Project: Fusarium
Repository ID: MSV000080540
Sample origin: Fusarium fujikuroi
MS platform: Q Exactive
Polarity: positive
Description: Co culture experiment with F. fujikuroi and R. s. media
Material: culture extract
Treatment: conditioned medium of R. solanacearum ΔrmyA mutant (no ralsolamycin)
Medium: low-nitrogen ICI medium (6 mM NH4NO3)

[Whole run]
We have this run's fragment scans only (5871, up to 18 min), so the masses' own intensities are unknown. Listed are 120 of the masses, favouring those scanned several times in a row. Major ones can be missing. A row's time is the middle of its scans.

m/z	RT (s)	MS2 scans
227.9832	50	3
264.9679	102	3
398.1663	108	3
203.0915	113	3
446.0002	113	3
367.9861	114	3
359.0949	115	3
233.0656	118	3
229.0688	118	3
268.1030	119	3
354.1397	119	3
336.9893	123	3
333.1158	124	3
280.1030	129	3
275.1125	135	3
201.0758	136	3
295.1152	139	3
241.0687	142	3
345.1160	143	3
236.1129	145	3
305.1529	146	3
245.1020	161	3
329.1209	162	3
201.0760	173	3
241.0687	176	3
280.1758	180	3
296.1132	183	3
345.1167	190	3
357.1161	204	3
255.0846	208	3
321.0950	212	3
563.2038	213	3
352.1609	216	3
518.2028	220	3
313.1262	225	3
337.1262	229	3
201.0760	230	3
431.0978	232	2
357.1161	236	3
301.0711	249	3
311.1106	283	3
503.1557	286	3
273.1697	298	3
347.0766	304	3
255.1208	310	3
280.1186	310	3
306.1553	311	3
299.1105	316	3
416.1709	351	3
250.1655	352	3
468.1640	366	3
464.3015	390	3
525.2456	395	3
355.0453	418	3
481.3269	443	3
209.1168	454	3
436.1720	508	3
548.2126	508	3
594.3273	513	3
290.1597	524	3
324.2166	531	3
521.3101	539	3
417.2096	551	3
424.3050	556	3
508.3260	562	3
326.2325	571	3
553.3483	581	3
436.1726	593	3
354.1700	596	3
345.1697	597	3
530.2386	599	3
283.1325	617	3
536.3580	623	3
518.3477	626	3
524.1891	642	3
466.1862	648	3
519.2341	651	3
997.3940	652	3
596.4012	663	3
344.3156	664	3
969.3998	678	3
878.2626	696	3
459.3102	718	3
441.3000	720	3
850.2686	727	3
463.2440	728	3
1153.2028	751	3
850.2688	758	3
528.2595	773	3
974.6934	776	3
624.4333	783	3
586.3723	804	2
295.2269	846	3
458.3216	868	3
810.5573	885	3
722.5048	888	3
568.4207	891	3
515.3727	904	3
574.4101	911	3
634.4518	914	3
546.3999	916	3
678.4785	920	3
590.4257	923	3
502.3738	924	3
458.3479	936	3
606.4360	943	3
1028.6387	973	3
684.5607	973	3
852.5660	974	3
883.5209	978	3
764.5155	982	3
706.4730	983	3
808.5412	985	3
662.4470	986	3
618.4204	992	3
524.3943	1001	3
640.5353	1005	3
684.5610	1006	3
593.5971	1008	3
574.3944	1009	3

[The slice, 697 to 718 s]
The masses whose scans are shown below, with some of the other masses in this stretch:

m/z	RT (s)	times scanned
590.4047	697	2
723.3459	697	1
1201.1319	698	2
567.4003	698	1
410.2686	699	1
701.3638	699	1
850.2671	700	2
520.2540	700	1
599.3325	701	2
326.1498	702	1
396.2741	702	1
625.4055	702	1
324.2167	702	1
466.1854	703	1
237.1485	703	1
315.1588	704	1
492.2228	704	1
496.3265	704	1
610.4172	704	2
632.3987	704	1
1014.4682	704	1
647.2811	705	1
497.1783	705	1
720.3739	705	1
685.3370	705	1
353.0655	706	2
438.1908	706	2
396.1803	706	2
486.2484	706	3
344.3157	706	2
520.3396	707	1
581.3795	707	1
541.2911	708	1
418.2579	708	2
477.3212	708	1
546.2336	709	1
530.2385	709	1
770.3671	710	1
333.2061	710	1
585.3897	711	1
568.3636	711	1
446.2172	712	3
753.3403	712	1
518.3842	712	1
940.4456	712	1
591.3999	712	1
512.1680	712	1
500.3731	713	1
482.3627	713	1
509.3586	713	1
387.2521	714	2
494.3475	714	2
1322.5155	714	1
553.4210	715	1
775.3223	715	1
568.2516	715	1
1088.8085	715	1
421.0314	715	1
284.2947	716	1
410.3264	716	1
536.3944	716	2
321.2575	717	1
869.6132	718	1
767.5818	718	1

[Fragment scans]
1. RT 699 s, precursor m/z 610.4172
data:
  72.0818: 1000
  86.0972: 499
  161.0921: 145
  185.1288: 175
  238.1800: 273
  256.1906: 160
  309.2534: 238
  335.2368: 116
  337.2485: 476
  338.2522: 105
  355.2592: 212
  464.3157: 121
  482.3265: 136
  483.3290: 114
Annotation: Ion C31H56N5O7+, likely [M+H]+ of C31H55N5O7; structure open. Likely class: Peptidomimetics.
Assigned peaks:
- 309.2534 C16H31N5O+•
- 185.1288 C9H17N2O2+
- 161.0921 C6H13N2O3+
- 86.0972 C5H12N+
- 72.0818 C4H10N+

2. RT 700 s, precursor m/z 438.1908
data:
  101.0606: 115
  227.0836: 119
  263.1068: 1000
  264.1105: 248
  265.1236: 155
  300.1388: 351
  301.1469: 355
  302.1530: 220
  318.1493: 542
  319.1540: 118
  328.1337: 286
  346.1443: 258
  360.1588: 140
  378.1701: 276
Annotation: Ion C25H28NO6+, likely [M+H]+ of C25H27NO6; structure open.
Assigned peaks:
- 378.1701 C23H24NO4+ loss of C2H4O2
- 360.1588 C20H24O6+•
- 346.1443 C22H20NO3+ loss of C3H8O3
- 328.1337 C22H18NO2+
- 318.1493 C21H20NO2+ loss of C4H8O4
- 302.1530 C18H22O4+•
- 301.1469 C21H19NO+•
- 300.1388 C21H18NO+ loss of C4H10O5
- 265.1236 C18H17O2+ loss of C7H11NO4
- 263.1068 C18H15O2+ loss of C7H13NO4
- 101.0606 C5H9O2+

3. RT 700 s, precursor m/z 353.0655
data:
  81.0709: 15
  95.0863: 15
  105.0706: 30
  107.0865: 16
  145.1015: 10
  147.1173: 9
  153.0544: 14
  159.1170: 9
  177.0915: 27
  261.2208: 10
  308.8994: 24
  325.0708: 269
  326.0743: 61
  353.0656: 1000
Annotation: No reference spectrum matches. No formula scored well. Losses from the precursor: CO to 325.0708. Fragments with one fitting formula: 107.0865 C8H11+, 105.0706 C8H9+, 95.0863 C7H11+, 81.0709 C6H9+.

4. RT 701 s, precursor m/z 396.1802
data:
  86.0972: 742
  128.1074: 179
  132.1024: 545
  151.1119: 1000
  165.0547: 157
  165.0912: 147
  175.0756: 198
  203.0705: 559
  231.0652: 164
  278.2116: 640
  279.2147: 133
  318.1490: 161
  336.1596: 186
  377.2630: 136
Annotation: Best ion formula, uncertain: C23H26NO5+. A better scan would help confirm this.
Assigned peaks:
- 336.1596 C21H22NO3+ loss of C2H4O2
- 318.1490 C21H20NO2+ loss of C2H6O3
- 231.0652 C13H11O4+ loss of C10H15NO
- 203.0705 C12H11O3+ loss of C11H15NO2
- 175.0756 C11H11O2+
- 165.0912 C10H13O2+
- 165.0547 C9H9O3+
- 151.1119 C10H15O+
- 132.1024 C6H14NO2+
- 128.1074 C7H14NO+
- 86.0972 C5H12N+

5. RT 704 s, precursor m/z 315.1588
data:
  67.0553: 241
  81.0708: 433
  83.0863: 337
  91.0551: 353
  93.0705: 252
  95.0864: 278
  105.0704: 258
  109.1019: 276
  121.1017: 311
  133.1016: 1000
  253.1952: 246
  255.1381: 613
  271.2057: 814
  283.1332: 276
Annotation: Composition C19H23O4+; not identified further.
Assigned peaks:
- 283.1332 C18H19O3+ loss of CH4O
- 255.1381 C17H19O2+ loss of C2H4O2
- 133.1016 C10H13+ loss of C9H10O4
- 121.1017 C9H13+ loss of C10H10O4
- 109.1019 C8H13+
- 105.0704 C8H9+
- 95.0864 C7H11+
- 93.0705 C7H9+
- 91.0551 C7H7+
- 83.0863 C6H11+
- 81.0708 C6H9+
- 67.0553 C5H7+

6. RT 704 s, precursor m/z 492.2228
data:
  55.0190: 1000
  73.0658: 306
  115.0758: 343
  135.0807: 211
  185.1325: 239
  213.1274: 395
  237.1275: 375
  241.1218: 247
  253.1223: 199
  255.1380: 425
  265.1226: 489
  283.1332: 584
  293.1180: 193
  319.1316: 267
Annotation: Composition C25H34NO9+; not identified further. Another ion of the same compound would help confirm this.
Assigned peaks:
- 283.1332 C18H19O3+
- 265.1226 C18H17O2+
- 255.1380 C17H19O2+
- 253.1223 C17H17O2+
- 237.1275 C17H17O+
- 213.1274 C15H17O+
- 185.1325 C14H17+
- 135.0807 C9H11O+
- 115.0758 C6H11O2+
- 73.0658 C4H9O+
- 55.0190 C3H3O+

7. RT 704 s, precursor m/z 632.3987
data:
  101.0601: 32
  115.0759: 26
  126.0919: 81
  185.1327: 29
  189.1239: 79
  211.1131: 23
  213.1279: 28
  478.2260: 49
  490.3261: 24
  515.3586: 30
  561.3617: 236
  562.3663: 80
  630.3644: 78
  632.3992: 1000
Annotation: Comes out with scan 1, and the two masses fit one molecule, C31H55N5O7, as [M+H]+ there and [M+Na]+ here. Without that clue: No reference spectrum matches. No formula scored well. Fragments with one fitting formula: 126.0919 C7H12NO+, 115.0759 C6H11O2+, 101.0601 C5H9O2+.

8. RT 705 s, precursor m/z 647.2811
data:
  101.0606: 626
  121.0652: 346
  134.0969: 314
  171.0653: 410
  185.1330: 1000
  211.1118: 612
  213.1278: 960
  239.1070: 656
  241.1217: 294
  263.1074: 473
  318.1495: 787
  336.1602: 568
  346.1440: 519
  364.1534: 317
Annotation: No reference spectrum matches. No formula scored well. Fragments with one fitting formula: 134.0969 C9H12N+, 121.0652 C8H9O+, 101.0606 C5H9O2+.

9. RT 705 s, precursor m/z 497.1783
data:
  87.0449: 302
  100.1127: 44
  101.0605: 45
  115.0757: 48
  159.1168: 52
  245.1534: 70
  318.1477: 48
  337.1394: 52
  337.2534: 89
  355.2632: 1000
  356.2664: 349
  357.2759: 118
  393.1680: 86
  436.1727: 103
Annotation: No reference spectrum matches. No formula scored well. Fragments with one fitting formula: 159.1168 C12H15+, 87.0449 C4H7O2+.

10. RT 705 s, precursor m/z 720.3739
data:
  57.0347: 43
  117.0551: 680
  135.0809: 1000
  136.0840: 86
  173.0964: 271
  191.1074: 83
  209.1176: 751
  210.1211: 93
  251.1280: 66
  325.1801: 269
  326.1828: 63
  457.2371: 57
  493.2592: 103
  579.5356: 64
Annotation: Ion C41H54NO10+, likely [M+NH4]+ of C41H50O10; structure open. Likely class: Benzene and substituted derivatives.
Ranked candidates for C41H50O10 [M+NH4]+:
- 0.13 CC(=O)OCC(O)COc1ccc(C(C)(C)c2ccc(OCC(O)COc3ccc(C(C)(C)c4ccc(OCC(O)CO)cc4)cc3)cc2)cc1 (in silico)
- 0.87 not listed
Assigned peaks:
- 493.2592 C30H37O6+
- 457.2371 C30H33O4+
- 325.1801 C21H25O3+
- 251.1280 C14H19O4+
- 209.1176 C12H17O3+
- 191.1074 C12H15O2+
- 173.0964 C12H13O+
- 135.0809 C9H11O+
- 117.0551 C5H9O3+
- 57.0347 C3H5O+

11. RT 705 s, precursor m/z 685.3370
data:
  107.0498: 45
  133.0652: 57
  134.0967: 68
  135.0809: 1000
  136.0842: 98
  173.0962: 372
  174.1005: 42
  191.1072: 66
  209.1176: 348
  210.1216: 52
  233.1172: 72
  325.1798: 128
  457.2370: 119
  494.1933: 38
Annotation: Elutes with scan 10, and together they fit one molecule, C41H50O10, as [M+NH4]+ there and [M+H-H2O]+ here. From this scan alone: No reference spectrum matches. No formula scored well. Fragments with one fitting formula: 135.0809 C9H11O+, 134.0967 C9H12N+.

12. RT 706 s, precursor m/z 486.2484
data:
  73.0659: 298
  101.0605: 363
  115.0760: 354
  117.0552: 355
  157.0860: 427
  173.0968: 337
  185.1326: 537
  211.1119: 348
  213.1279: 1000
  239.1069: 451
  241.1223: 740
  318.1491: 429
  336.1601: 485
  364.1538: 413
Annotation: Ion C27H36NO7+, likely [M+H]+ of C27H35NO7; structure open.
Assigned peaks:
- 364.1538 C19H24O7+•
- 336.1601 C21H22NO3+ loss of C6H14O4
- 241.1223 C16H17O2+
- 239.1069 C16H15O2+
- 213.1279 C15H17O+
- 211.1119 C15H15O+
- 185.1326 C14H17+
- 173.0968 C12H13O+
- 157.0860 C8H13O3+
- 117.0552 C5H9O3+
- 115.0760 C6H11O2+
- 101.0605 C5H9O2+
- 73.0659 C4H9O+

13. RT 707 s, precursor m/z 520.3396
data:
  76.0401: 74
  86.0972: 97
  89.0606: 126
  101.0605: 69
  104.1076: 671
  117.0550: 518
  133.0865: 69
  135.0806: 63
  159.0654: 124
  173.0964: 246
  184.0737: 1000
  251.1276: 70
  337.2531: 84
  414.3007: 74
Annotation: [M+H]+ of LPC 18:2, C26H50NO7P (rule-based lipid annotation).
Assigned peaks:
- 251.1276 C14H19O4+
- 184.0737 C5H15NO4P+
- 173.0964 C12H13O+
- 159.0654 C7H11O4+
- 135.0806 C9H11O+
- 117.0550 C5H9O3+
- 104.1076 C5H14NO+
- 101.0605 C5H9O2+
- 86.0972 C5H12N+
- 76.0401 C2H6NO2+

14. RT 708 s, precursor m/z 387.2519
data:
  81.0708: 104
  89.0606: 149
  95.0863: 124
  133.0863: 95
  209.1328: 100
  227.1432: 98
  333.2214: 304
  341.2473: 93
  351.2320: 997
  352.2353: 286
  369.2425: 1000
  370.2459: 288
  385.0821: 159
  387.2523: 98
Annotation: Best ion formula, uncertain: C24H35O4+. Likely class: Steroids and steroid derivatives.
Assigned peaks:
- 387.2523 C24H35O4+ (precursor)
- 369.2425 C24H33O3+ loss of H2O
- 351.2320 C24H31O2+ loss of 2 H2O
- 341.2473 C23H33O2+ loss of CH2O2
- 333.2214 C24H29O+ loss of 3 H2O
- 227.1432 C16H19O+ loss of C8H16O3
- 209.1328 C16H17+ loss of C8H18O4
- 95.0863 C7H11+
- 81.0708 C6H9+

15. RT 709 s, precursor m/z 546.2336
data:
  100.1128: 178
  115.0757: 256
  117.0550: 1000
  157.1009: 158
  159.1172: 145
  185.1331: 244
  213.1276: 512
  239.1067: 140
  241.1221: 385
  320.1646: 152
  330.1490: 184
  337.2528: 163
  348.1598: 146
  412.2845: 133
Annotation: Ion C28H36NO10+, likely [M+H]+ of C28H35NO10; structure open.
Assigned peaks:
- 348.1598 C22H22NO3+ loss of C6H14O7
- 337.2528 C24H33O+
- 330.1490 C19H22O5+•
- 320.1646 C21H22NO2+
- 241.1221 C16H17O2+
- 239.1067 C16H15O2+
- 213.1276 C15H17O+
- 185.1331 C14H17+
- 159.1172 C12H15+
- 157.1009 C12H13+
- 117.0550 C5H9O3+
- 115.0757 C6H11O2+
- 100.1128 C6H14N+

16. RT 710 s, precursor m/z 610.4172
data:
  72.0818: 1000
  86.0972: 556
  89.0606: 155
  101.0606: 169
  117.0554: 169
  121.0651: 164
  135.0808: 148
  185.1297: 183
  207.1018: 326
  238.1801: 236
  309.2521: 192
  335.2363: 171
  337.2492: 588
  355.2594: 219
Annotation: Ion C31H56N5O7+, likely [M+H]+ of C31H55N5O7; structure open.
Assigned peaks:
- 355.2594 C19H35N2O4+
- 337.2492 C19H33N2O3+
- 335.2363 C22H29N3+•
- 309.2521 C13H33N4O4+
- 238.1801 C14H24NO2+
- 207.1018 C12H15O3+
- 185.1297 C9H17N2O2+
- 135.0808 C9H11O+
- 121.0651 C8H9O+
- 117.0554 C5H9O3+
- 101.0606 C5H9O2+
- 86.0972 C5H12N+
- 72.0818 C4H10N+

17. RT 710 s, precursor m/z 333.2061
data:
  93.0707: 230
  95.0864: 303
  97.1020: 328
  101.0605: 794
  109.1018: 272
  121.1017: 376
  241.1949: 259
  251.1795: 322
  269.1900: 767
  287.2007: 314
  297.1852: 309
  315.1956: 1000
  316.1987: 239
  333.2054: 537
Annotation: Composition C20H29O4+; not identified further.
Assigned peaks:
- 333.2054 C20H29O4+ (precursor)
- 315.1956 C20H27O3+ loss of H2O
- 297.1852 C20H25O2+ loss of 2 H2O
- 287.2007 C19H27O2+ loss of CH2O2
- 269.1900 C19H25O+ loss of CH2O2 + H2O
- 251.1795 C19H23+
- 241.1949 C18H25+ loss of C2H4O4
- 121.1017 C9H13+
- 109.1018 C8H13+
- 101.0605 C5H9O2+
- 97.1020 C7H13+
- 95.0864 C7H11+
- 93.0707 C7H9+

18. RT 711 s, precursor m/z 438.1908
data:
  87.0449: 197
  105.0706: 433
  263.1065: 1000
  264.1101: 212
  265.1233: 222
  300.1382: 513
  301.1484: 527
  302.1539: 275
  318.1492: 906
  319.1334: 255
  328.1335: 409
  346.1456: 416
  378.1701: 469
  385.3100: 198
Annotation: Ion C25H28NO6+, likely [M+H]+ of C25H27NO6; structure open.
Assigned peaks:
- 378.1701 C23H24NO4+ loss of C2H4O2
- 346.1456 C22H20NO3+ loss of C3H8O3
- 328.1335 C22H18NO2+
- 319.1334 C21H19O3+ loss of C4H9NO3
- 318.1492 C21H20NO2+ loss of C4H8O4
- 302.1539 C21H20NO+ loss of C4H8O5
- 301.1484 C21H19NO+•
- 300.1382 C21H18NO+ loss of C4H10O5
- 265.1233 C18H17O2+ loss of C7H11NO4
- 263.1065 C18H15O2+ loss of C7H13NO4
- 105.0706 C8H9+
- 87.0449 C4H7O2+

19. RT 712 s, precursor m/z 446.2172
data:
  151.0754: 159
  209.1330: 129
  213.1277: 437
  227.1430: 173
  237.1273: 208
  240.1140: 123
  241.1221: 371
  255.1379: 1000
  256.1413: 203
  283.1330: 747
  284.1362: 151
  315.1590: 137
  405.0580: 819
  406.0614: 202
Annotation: Composition C24H32NO7+; not identified further.
Assigned peaks:
- 315.1590 C19H23O4+ loss of C5H9NO3
- 283.1330 C18H19O3+ loss of C6H13NO4
- 255.1379 C17H19O2+ loss of C7H13NO5
- 241.1221 C16H17O2+
- 237.1273 C17H17O+
- 227.1430 C16H19O+
- 213.1277 C15H17O+
- 209.1330 C16H17+
- 151.0754 C9H11O2+

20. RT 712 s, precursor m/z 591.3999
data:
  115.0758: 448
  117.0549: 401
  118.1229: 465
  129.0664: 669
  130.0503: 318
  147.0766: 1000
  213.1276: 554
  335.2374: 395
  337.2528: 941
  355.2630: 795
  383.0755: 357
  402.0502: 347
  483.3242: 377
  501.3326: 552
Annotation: Best ion formula, uncertain: C33H55N2O7+.
Assigned peaks:
- 501.3326 C29H45N2O5+ loss of C4H10O2
- 355.2630 C24H35O2+
- 337.2528 C24H33O+
- 213.1276 C15H17O+
- 147.0766 C5H11N2O3+
- 130.0503 C5H8NO3+
- 129.0664 C5H9N2O2+
- 118.1229 C6H16NO+
- 117.0549 C5H9O3+
- 115.0758 C6H11O2+

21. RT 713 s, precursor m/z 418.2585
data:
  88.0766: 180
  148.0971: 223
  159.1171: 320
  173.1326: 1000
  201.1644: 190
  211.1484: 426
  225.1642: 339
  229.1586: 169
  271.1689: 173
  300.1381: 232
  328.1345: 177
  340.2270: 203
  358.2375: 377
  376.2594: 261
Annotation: Composition C24H36NO5+; not identified further.
Assigned peaks:
- 358.2375 C22H32NO3+ loss of C2H4O2
- 340.2270 C22H30NO2+ loss of C2H6O3
- 300.1381 C18H20O4+•
- 229.1586 C16H21O+ loss of C8H15NO4
- 225.1642 C17H21+ loss of C7H15NO5
- 211.1484 C16H19+
- 201.1644 C15H21+
- 173.1326 C13H17+
- 159.1171 C12H15+
- 148.0971 C6H14NO3+
- 88.0766 C4H10NO+

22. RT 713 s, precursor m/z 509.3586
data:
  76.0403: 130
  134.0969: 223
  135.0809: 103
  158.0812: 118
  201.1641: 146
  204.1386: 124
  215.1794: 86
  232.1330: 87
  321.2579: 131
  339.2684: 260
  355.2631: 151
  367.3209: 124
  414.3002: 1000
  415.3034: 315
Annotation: Ion C28H49N2O6+, likely [M+NH4]+ of C28H45NO6; structure open.
Ranked candidates for C28H45NO6 [M+NH4]+:
- 0.10 CC(=O)OC1CCC2(C)C(C1)CC(O)C1C2CCC2(C)C(C(C)CCC(=O)NCC(=O)O)CCC12 (in silico)
- 0.03 CC(=O)OC1CC2CC(O)CCC2(C)C2CCC3(C)C(C(C)CCC(=O)NCC(=O)O)CCC3C12 (in silico)
- 0.87 not listed
Assigned peaks:
- 414.3002 C26H40NO3+
- 367.3209 C23H43O3+ loss of C5H6N2O3
- 232.1330 C14H18NO2+
- 215.1794 C16H23+
- 204.1386 C13H18NO+
- 201.1641 C15H21+
- 158.0812 C7H12NO3+
- 135.0809 C9H11O+
- 134.0969 C9H12N+
- 76.0403 C2H6NO2+

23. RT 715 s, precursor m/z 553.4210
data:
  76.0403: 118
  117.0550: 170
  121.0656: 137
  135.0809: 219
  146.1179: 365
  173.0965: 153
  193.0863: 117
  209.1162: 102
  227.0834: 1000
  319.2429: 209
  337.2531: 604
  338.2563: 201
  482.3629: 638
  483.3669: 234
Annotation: Ion C31H57N2O6+, likely [M+NH4]+ of C31H53NO6; structure open. Likely class: Steroids and steroid derivatives.
Assigned peaks:
- 482.3629 C31H48NO3+
- 227.0834 C13H11N2O2+
- 193.0863 C11H13O3+
- 173.0965 C12H13O+
- 146.1179 C7H16NO2+
- 135.0809 C9H11O+
- 121.0656 C8H9O+
- 117.0550 C5H9O3+
- 76.0403 C2H6NO2+

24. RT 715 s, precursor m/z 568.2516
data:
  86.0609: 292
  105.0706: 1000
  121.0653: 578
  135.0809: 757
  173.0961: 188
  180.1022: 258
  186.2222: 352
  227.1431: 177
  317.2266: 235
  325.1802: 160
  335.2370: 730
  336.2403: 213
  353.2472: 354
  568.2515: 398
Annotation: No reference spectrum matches. Candidate ion formulas, none certain: C24H43NO12P+, score 0.31; C29H39NNaO9+, score 0.14. Fragments with one fitting formula: 135.0809 C9H11O+, 121.0653 C8H9O+, 105.0706 C8H9+, 86.0609 C4H8NO+.

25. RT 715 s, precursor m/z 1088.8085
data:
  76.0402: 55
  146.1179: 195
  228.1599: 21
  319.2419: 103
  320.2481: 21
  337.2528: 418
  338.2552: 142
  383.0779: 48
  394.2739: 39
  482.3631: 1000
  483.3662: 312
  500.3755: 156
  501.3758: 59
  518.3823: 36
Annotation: Ion C62H110N3O12+, likely [2M+NH4]+ of C31H53NO6; structure open. Another ion of the same compound would help confirm this.
Assigned peaks:
- 501.3758 C35H49O2+
- 500.3755 C31H50NO4+
- 482.3631 C31H48NO3+
- 383.0779 C20H15O8+
- 319.2419 C24H31+
- 146.1179 C7H16NO2+
- 76.0402 C2H6NO2+

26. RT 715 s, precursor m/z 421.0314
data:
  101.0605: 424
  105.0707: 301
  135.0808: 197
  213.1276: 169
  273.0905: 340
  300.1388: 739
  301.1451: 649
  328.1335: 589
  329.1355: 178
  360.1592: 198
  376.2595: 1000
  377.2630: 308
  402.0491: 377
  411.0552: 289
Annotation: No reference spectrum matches. No formula scored well. Fragments with one fitting formula: 135.0808 C9H11O+, 105.0707 C8H9+, 101.0605 C5H9O2+.

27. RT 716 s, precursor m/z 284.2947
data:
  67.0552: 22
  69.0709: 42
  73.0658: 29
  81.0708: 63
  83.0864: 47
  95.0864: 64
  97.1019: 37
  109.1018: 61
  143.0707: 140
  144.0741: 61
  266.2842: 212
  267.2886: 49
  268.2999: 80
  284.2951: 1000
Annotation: Composition C18H38NO+; not identified further.
Assigned peaks:
- 284.2951 C18H38NO+ (precursor)
- 266.2842 C18H36N+ loss of H2O
- 109.1018 C8H13+
- 97.1019 C7H13+ loss of C11H25NO
- 95.0864 C7H11+
- 83.0864 C6H11+
- 81.0708 C6H9+
- 73.0658 C4H9O+
- 69.0709 C5H9+
- 67.0552 C5H7+

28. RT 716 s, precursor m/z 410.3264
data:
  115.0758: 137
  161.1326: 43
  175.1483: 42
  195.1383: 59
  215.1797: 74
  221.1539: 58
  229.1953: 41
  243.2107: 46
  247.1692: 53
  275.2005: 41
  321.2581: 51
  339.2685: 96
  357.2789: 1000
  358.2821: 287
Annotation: Putatively Deoxycholic acid (C24H40O4, [M+NH4]+): CC(CCC(=O)O)C1CCC2C3CCC4CC(O)CCC4(C)C3CC(O)C12C Could also be ChenoDeoxyCholic acid (CC(CCC(=O)O)C1CCC2C3C(O)CC4CC(O)CCC4(C)C3CCC12C).
Assigned peaks:
- 357.2789 C24H37O2+ loss of 2 H2O + NH3
- 339.2685 C24H35O+
- 321.2581 C24H33+
- 221.1539 C14H21O2+ loss of C10H23NO2
- 215.1797 C16H23+
- 195.1383 C12H19O2+
- 175.1483 C13H19+
- 161.1326 C12H17+

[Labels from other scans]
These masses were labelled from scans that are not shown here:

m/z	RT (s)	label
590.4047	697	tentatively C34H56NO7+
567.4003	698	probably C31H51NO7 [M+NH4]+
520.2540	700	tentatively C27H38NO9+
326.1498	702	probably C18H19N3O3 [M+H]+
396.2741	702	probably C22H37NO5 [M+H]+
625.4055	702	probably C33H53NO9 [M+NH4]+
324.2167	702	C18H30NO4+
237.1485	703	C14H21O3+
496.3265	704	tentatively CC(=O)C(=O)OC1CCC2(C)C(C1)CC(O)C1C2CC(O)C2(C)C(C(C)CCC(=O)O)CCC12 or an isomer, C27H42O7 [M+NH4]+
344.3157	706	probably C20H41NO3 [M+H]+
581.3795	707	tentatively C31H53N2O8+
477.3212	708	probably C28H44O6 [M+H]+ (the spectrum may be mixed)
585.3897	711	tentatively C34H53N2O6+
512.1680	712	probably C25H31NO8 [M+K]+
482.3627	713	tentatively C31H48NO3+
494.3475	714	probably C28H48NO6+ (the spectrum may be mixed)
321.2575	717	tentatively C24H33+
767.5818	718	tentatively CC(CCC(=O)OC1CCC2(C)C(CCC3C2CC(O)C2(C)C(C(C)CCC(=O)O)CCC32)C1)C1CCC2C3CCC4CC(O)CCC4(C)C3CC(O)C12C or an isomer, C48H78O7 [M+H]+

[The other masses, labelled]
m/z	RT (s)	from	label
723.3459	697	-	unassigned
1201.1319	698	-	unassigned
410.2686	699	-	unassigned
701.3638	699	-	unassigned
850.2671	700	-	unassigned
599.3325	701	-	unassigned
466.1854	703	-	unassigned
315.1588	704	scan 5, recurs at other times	C19H23O4+ (perhaps background, or a peak's tail)
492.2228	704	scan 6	probably C25H34NO9+
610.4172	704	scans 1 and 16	probably C31H55N5O7 [M+H]+
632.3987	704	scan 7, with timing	probably [M+Na]+ of the molecule that gives 610.4172 (C31H55N5O7)
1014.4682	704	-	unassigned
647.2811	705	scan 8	unassigned
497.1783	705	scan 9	unassigned
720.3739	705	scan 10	probably C41H50O10 [M+NH4]+
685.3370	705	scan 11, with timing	probably [M+H-H2O]+ of the molecule that gives 720.3739 (C41H50O10)
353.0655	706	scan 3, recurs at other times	unassigned (perhaps background, or a peak's tail)
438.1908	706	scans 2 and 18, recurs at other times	probably C25H27NO6 [M+H]+ (perhaps background, or a peak's tail)
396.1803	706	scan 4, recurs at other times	tentatively C23H26NO5+ (perhaps background, or a peak's tail)
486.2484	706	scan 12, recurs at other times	probably C27H35NO7 [M+H]+ (perhaps background, or a peak's tail)
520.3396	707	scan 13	LPC 18:2, C26H50NO7P [M+H]+
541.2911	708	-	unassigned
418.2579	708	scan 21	C24H36NO5+
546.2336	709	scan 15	probably C28H35NO10 [M+H]+
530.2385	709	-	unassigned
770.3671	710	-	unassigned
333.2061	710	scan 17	C20H29O4+
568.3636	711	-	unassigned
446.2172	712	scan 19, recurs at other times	C24H32NO7+ (perhaps background, or a peak's tail)
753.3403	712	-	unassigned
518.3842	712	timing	probably [M+H-H2O]+ of the molecule that gives 553.4210 (C31H53NO6)
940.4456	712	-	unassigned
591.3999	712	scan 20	tentatively C33H55N2O7+
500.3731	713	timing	probably [M+H-2H2O]+ of the molecule that gives 553.4210 (C31H53NO6)
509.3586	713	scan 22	probably C28H45NO6 [M+NH4]+
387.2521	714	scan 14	tentatively C24H35O4+
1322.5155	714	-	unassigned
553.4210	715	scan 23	probably C31H53NO6 [M+NH4]+
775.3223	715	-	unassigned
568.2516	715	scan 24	unassigned
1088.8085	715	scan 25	probably C31H53NO6 [2M+NH4]+
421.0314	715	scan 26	unassigned
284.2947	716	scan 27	C18H38NO+
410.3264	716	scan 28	putatively Deoxycholic acid or an isomer, C24H40O4 [M+NH4]+
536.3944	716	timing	probably [M+H]+ of the molecule that gives 553.4210 (C31H53NO6)
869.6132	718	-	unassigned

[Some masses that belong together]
- At 704 s, 2 masses probably come from one molecule, C31H55N5O7: 610.4172 [M+H]+ and 632.3987 [M+Na]+.
- At 705 s, 2 masses probably come from one molecule, C41H50O10: 720.3739 [M+NH4]+ and 685.3370 [M+H-H2O]+.
- At 715 s, 4 masses probably come from one molecule, C31H53NO6: 553.4210 [M+NH4]+, 536.3944 [M+H]+, 518.3842 [M+H-H2O]+ and 500.3731 [M+H-2H2O]+.